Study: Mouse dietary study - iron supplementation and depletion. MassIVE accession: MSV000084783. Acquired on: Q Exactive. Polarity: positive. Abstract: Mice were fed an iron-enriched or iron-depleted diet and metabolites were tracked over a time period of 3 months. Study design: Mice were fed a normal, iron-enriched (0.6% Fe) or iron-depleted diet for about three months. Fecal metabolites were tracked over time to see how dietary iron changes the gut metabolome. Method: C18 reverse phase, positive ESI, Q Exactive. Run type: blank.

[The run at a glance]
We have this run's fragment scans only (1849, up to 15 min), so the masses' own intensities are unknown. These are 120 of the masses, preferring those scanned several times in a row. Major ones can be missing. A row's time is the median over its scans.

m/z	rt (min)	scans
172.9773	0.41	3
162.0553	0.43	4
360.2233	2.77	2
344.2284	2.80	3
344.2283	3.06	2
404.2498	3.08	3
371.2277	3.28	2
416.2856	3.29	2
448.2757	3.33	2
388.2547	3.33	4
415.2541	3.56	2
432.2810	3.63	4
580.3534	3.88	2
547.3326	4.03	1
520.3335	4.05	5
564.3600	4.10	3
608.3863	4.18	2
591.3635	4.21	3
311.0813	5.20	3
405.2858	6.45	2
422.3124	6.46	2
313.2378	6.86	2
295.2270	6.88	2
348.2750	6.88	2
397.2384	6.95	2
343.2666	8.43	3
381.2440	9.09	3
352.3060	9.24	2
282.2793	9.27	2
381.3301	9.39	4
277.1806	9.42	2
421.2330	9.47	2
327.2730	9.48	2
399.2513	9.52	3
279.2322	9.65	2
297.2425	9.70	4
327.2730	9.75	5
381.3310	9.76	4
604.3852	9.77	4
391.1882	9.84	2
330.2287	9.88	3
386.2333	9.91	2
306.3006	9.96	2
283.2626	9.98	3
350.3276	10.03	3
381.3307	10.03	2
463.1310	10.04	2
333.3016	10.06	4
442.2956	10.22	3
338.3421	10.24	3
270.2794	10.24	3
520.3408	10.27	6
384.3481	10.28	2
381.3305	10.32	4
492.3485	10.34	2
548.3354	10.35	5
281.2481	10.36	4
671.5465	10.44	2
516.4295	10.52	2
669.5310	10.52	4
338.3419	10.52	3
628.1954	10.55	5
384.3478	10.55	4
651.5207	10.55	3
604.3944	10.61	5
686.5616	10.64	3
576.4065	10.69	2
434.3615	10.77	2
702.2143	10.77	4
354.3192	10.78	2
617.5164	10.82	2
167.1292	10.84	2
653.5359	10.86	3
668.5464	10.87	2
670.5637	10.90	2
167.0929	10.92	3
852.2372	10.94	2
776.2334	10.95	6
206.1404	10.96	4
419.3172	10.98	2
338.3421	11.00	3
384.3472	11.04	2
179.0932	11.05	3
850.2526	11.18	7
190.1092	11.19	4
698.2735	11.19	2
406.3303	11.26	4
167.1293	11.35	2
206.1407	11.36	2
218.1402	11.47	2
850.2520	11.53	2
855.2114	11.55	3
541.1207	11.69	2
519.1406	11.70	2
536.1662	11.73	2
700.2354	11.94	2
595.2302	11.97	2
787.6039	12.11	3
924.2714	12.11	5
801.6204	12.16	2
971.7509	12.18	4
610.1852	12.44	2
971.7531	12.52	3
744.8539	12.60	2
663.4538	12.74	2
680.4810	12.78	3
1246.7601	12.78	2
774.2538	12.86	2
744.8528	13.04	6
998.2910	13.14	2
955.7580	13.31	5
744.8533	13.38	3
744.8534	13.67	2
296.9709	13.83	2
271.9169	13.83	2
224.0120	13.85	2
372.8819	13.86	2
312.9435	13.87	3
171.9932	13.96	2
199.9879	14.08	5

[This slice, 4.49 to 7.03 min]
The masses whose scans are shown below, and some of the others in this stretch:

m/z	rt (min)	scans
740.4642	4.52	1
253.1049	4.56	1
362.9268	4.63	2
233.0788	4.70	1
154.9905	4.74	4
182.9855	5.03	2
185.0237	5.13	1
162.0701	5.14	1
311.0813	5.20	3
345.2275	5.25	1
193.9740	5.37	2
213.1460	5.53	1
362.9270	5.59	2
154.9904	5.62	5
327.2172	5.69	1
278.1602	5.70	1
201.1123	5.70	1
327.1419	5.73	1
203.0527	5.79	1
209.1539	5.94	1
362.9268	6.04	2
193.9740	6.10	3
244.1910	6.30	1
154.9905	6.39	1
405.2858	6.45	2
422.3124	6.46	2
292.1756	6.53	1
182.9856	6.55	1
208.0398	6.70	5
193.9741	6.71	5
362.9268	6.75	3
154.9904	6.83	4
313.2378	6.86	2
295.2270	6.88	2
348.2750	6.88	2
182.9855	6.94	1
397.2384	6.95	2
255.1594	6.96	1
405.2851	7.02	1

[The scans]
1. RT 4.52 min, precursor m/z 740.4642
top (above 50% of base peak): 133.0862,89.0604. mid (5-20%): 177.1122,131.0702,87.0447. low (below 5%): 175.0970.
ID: Likely HO-PEG16-OH, OCCOCCOCCOCCOCCOCCOCCOCCOCCOCCOCCOCCOCCOCCOCCOCCO (C32H66O17, [M+NH4]+). (p = 0.83). Likely class: Organooxygen compounds.
Annotated peaks: 177.1122 C8H17O4+ | 133.0862 C6H13O3+ | 131.0702 C6H11O3+ | 89.0604 C4H9O2+ | 87.0447 C4H7O2+
Possible structures for C32H66O17 [M+NH4]+ (probability): HO-PEG16-OH, OCCOCCOCCOCCOCCOCCOCCOCCOCCOCCOCCOCCOCCOCCOCCOCCO: 83% | other: 17%

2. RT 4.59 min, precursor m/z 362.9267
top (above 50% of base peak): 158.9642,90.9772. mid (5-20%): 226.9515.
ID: Likely salt cluster ion. (p = 0.80)

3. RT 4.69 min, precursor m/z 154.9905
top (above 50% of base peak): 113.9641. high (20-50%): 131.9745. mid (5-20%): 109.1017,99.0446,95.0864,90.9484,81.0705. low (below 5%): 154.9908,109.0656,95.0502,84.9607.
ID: Reads as iron adduct ion (FeC4H7N2O+). (p = 0.92)

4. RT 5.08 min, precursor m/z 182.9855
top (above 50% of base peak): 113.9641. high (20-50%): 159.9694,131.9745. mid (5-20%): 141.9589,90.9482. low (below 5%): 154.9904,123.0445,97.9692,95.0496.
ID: Likely inorganic or metal-containing ion. (p = 0.80)

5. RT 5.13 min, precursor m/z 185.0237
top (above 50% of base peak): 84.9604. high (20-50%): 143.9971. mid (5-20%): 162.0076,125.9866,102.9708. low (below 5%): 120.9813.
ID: Reads as calcium adduct ion (CaC5H9N2O3+). (p = 0.93)

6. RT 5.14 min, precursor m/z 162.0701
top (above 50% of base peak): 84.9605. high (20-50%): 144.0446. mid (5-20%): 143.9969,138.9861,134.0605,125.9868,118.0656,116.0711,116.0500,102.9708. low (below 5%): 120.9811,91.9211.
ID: No confident match or formula.

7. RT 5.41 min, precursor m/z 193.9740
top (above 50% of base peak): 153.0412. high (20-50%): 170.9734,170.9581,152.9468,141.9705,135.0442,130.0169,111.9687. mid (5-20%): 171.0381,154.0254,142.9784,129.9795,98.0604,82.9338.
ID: Not annotated.

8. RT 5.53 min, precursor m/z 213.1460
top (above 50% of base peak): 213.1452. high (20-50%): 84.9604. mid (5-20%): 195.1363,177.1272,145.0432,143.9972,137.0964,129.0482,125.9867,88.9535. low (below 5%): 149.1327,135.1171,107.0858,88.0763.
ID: Precursor loses H2O to 195.1363. Low-mass fragments fit 137.0964 C9H13O+.

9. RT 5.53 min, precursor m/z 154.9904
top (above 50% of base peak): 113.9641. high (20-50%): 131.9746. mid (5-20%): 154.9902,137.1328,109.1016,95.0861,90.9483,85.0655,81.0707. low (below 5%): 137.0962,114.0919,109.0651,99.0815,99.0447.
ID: Reads as iron adduct ion (FeC4H7N2O+). (p = 0.92)

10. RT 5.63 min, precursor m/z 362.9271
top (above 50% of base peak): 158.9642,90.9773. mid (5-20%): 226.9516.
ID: Likely salt cluster ion. (p = 0.94)

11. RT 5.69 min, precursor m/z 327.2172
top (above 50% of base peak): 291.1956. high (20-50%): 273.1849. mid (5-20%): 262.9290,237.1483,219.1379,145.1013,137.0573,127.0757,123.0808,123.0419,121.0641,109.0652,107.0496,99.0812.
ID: Ion C18H31O5+, likely [M+H]+ of C18H30O5; structure open. (p = 0.82).
Annotated peaks: 291.1956 C18H27O3+ loss of 2 H2O | 273.1849 C18H25O2+ loss of 3 H2O | 145.1013 C11H13+ | 127.0757 C7H11O2+ | 123.0808 C8H11O+ | 109.0652 C7H9O+ | 107.0496 C7H7O+ | 99.0812 C6H11O+

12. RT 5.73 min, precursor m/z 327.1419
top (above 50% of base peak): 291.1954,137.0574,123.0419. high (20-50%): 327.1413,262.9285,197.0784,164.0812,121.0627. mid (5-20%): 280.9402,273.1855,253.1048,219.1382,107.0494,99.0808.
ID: Ion formula probably C14H24NaO7+. This spectrum alone may not be enough to confirm it. (p = 0.71).
Annotated peaks: 327.1413 precursor | 253.1048 C11H18NaO5+ loss of C3H6O2 | 197.0784 C8H14NaO4+ | 137.0574 C6H10NaO2+ | 123.0419 C5H8NaO2+ | 121.0627 C6H10NaO+ | 107.0494 C7H7O+ | 99.0808 C6H11O+

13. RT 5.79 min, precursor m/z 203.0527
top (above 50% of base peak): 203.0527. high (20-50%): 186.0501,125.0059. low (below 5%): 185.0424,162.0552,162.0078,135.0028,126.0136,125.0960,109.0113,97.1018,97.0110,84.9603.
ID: Tentatively Diphenylsulfoxide, [O-][S+](c1ccccc1)c1ccccc1 (C12H10OS, [M+H]+). (p = 0.64).
Annotated peaks: 203.0527 precursor | 186.0501 C12H10S+• | 185.0424 C12H9S+ loss of H2O | 125.0059 C6H5OS+ loss of C6H6 | 109.0113 C6H5S+ loss of C6H6O | 97.0110 C5H5S+
Possible structures for C12H10OS [M+H]+ (probability): Diphenylsulfoxide, [O-][S+](c1ccccc1)c1ccccc1: 64% | other: 36%

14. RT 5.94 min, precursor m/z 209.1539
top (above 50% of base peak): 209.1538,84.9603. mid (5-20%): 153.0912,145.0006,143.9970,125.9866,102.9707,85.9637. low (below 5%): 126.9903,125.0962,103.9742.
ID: Ion formula probably C13H21O2+. This spectrum alone may not be enough to confirm it.

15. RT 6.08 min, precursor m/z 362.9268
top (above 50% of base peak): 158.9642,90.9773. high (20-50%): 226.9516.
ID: Likely salt cluster ion. (p = 0.80)

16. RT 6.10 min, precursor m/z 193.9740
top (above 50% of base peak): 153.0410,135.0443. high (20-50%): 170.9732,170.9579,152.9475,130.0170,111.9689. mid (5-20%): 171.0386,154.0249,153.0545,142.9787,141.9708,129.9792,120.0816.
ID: Likely inorganic or metal-containing ion. A better scan would help confirm this. (p = 0.78)

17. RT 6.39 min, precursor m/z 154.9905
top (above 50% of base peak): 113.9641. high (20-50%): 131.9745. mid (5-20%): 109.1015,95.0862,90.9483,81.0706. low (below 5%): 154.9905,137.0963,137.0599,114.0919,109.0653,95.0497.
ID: Reads as iron adduct ion (FeC4H7N2O+). (p = 0.92)

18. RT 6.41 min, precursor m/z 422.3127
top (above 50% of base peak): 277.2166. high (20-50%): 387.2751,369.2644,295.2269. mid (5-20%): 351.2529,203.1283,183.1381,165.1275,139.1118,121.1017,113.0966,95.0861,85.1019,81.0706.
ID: Tentatively the lipid MG 18:1;O3 (C21H40O7, [M+NH4]+). (p = 0.50).
Annotated peaks: 387.2751 C21H39O6+ loss of H2O + NH3 | 369.2644 C21H37O5+ loss of 2 H2O + NH3 | 351.2529 C21H35O4+ | 295.2269 C18H31O3+ | 277.2166 C18H29O2+ | 203.1283 C10H19O4+ | 183.1381 C11H19O2+ | 165.1275 C11H17O+ | 139.1118 C9H15O+ | 121.1017 C9H13+ | 113.0966 C7H13O+ | 95.0861 C7H11+ | 85.1019 C6H13+ | 81.0706 C6H9+

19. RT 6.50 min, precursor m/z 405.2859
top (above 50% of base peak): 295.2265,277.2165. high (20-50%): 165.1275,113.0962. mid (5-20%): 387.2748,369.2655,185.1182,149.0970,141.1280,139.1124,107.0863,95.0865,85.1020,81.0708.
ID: Elutes with scan 18, and the two masses fit one molecule, C21H40O7, as [M+NH4]+ there and [M+H]+ here. Tentatively the lipid MG 18:1;O3 (C21H40O7, [M+H]+). (p = 0.53).
Annotated peaks: 387.2748 C21H39O6+ loss of H2O | 369.2655 C21H37O5+ loss of 2 H2O | 277.2165 C18H29O2+ | 185.1182 C10H17O3+ | 165.1275 C11H17O+ | 149.0970 C10H13O+ | 141.1280 C9H17O+ | 139.1124 C9H15O+ | 113.0962 C7H13O+ | 107.0863 C8H11+ | 95.0865 C7H11+ | 85.1020 C6H13+ | 81.0708 C6H9+

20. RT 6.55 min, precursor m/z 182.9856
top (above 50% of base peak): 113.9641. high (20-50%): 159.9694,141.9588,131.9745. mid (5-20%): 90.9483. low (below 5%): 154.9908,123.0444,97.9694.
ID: Likely inorganic or metal-containing ion. (p = 0.80)

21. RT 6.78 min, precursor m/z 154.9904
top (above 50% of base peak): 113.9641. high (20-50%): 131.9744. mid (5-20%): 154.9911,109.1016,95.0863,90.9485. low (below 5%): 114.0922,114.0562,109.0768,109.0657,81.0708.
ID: Reads as iron adduct ion (FeC4H7N2O+). (p = 0.92)

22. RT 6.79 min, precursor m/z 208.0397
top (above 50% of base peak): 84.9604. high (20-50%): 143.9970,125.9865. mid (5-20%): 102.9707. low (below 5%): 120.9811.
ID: Reads as calcium adduct ion (CaC7H10N3O2+). (p = 0.80)

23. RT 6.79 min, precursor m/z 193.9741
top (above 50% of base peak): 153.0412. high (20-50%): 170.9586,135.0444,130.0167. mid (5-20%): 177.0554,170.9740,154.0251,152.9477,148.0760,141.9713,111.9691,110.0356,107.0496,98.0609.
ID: No confident match or formula.

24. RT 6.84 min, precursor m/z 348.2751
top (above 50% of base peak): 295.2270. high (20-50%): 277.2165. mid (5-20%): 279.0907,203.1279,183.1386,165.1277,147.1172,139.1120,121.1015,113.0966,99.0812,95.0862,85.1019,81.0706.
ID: Tentatively the lipid FA 18:1;O3 (C18H34O5, [M+NH4]+). (p = 0.57).
Annotated peaks: 295.2270 C18H31O3+ loss of 2 H2O + NH3 | 277.2165 C18H29O2+ | 203.1279 C10H19O4+ | 183.1386 C11H19O2+ | 165.1277 C11H17O+ | 147.1172 C11H15+ | 139.1120 C9H15O+ | 121.1015 C9H13+ | 113.0966 C7H13O+ | 99.0812 C6H11O+ | 95.0862 C7H11+ | 85.1019 C6H13+ | 81.0706 C6H9+

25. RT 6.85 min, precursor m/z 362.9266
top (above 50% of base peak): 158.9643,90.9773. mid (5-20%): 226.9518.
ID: Likely salt cluster ion. (p = 0.94)

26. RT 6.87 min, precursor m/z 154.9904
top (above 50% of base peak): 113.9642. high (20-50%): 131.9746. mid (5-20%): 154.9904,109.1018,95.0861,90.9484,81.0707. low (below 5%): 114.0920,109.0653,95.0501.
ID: Reads as iron adduct ion (FeC4H7N2O+). (p = 0.92)

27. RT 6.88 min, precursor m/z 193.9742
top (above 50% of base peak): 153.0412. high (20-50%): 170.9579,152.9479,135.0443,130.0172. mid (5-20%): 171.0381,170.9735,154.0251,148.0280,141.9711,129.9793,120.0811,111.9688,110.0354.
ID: Not annotated.

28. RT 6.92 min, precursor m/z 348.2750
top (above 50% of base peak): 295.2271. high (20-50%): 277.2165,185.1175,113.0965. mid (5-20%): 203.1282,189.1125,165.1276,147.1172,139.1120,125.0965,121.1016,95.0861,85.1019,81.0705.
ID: Tentatively the lipid FA 18:1;O3 (C18H34O5, [M+NH4]+). (p = 0.58).
Annotated peaks: 295.2271 C18H31O3+ loss of 2 H2O + NH3 | 277.2165 C18H29O2+ | 203.1282 C10H19O4+ | 189.1125 C9H17O4+ | 185.1175 C10H17O3+ | 165.1276 C11H17O+ | 147.1172 C11H15+ | 139.1120 C9H15O+ | 125.0965 C8H13O+ | 121.1016 C9H13+ | 113.0965 C7H13O+ | 95.0861 C7H11+ | 85.1019 C6H13+ | 81.0705 C6H9+

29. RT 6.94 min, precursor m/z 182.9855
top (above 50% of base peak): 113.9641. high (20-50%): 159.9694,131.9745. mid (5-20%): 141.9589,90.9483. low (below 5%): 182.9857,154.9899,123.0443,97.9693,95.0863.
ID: Likely inorganic or metal-containing ion. (p = 0.80)

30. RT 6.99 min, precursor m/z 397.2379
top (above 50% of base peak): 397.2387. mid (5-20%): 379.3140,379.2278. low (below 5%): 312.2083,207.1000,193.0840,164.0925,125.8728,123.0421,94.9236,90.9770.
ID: Precursor loses H2O to 379.2278. Low-mass fragments fit 164.0925 C6H14NO4+.

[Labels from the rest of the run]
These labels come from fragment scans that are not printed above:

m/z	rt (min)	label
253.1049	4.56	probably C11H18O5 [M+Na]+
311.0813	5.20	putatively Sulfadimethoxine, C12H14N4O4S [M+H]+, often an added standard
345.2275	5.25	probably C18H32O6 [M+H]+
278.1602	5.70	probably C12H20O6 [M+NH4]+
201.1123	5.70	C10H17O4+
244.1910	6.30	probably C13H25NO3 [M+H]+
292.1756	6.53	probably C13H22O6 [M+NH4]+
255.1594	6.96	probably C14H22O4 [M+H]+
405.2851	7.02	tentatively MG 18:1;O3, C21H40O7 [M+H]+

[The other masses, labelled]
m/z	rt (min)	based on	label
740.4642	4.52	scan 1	likely HO-PEG16-OH, C32H66O17 [M+NH4]+, usually a lab contaminant
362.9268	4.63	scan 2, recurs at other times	probably a salt cluster ion (perhaps background, or a peak's tail)
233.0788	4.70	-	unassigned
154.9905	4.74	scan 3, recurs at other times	probably an iron adduct ion (perhaps background, or a peak's tail)
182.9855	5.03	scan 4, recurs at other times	probably an inorganic or metal-containing ion (perhaps background, or a peak's tail)
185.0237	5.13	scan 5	probably a calcium adduct ion
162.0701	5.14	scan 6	unassigned
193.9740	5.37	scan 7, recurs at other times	unassigned (perhaps background, or a peak's tail)
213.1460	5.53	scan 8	unassigned
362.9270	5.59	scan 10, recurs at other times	probably a salt cluster ion (perhaps background, or a peak's tail)
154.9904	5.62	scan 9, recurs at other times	probably an iron adduct ion (perhaps background, or a peak's tail)
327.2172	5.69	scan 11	probably C18H30O5 [M+H]+
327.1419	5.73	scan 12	tentatively C14H24NaO7+
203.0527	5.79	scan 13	tentatively Diphenylsulfoxide, C12H10OS [M+H]+, usually a lab contaminant
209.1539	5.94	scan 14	tentatively C13H21O2+
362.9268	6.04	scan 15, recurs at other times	probably a salt cluster ion (perhaps background, or a peak's tail)
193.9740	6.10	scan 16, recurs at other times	probably an inorganic or metal-containing ion (perhaps background, or a peak's tail)
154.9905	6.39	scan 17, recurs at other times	probably an iron adduct ion (perhaps background, or a peak's tail)
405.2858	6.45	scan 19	tentatively MG 18:1;O3, C21H40O7 [M+H]+
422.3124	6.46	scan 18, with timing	probably [M+NH4]+ of the molecule that gives 405.2858 (tentatively MG 18:1;O3)
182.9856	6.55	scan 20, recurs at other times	probably an inorganic or metal-containing ion (perhaps background, or a peak's tail)
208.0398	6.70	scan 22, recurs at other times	probably a calcium adduct ion (perhaps background, or a peak's tail)
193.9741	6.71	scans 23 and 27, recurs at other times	unassigned (perhaps background, or a peak's tail)
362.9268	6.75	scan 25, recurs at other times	probably a salt cluster ion (perhaps background, or a peak's tail)
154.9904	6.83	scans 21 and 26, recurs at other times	probably an iron adduct ion (perhaps background, or a peak's tail)
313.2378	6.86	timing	probably [M+H-H2O]+ of the molecule that gives 348.2750 (tentatively FA 18:1;O3)
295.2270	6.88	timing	probably [M+H-2H2O]+ of the molecule that gives 348.2750 (tentatively FA 18:1;O3)
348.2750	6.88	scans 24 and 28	tentatively FA 18:1;O3, C18H34O5 [M+NH4]+
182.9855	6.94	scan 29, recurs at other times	probably an inorganic or metal-containing ion (perhaps background, or a peak's tail)
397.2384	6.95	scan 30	unassigned

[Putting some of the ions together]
- At 6.45 min, 2 masses probably come from one molecule, tentatively MG 18:1;O3 (C21H40O7): 405.2858 [M+H]+ and 422.3124 [M+NH4]+.
- At 6.88 min, 3 masses probably come from one molecule, tentatively FA 18:1;O3 (C18H34O5): 348.2750 [M+NH4]+, 313.2378 [M+H-H2O]+ and 295.2270 [M+H-2H2O]+.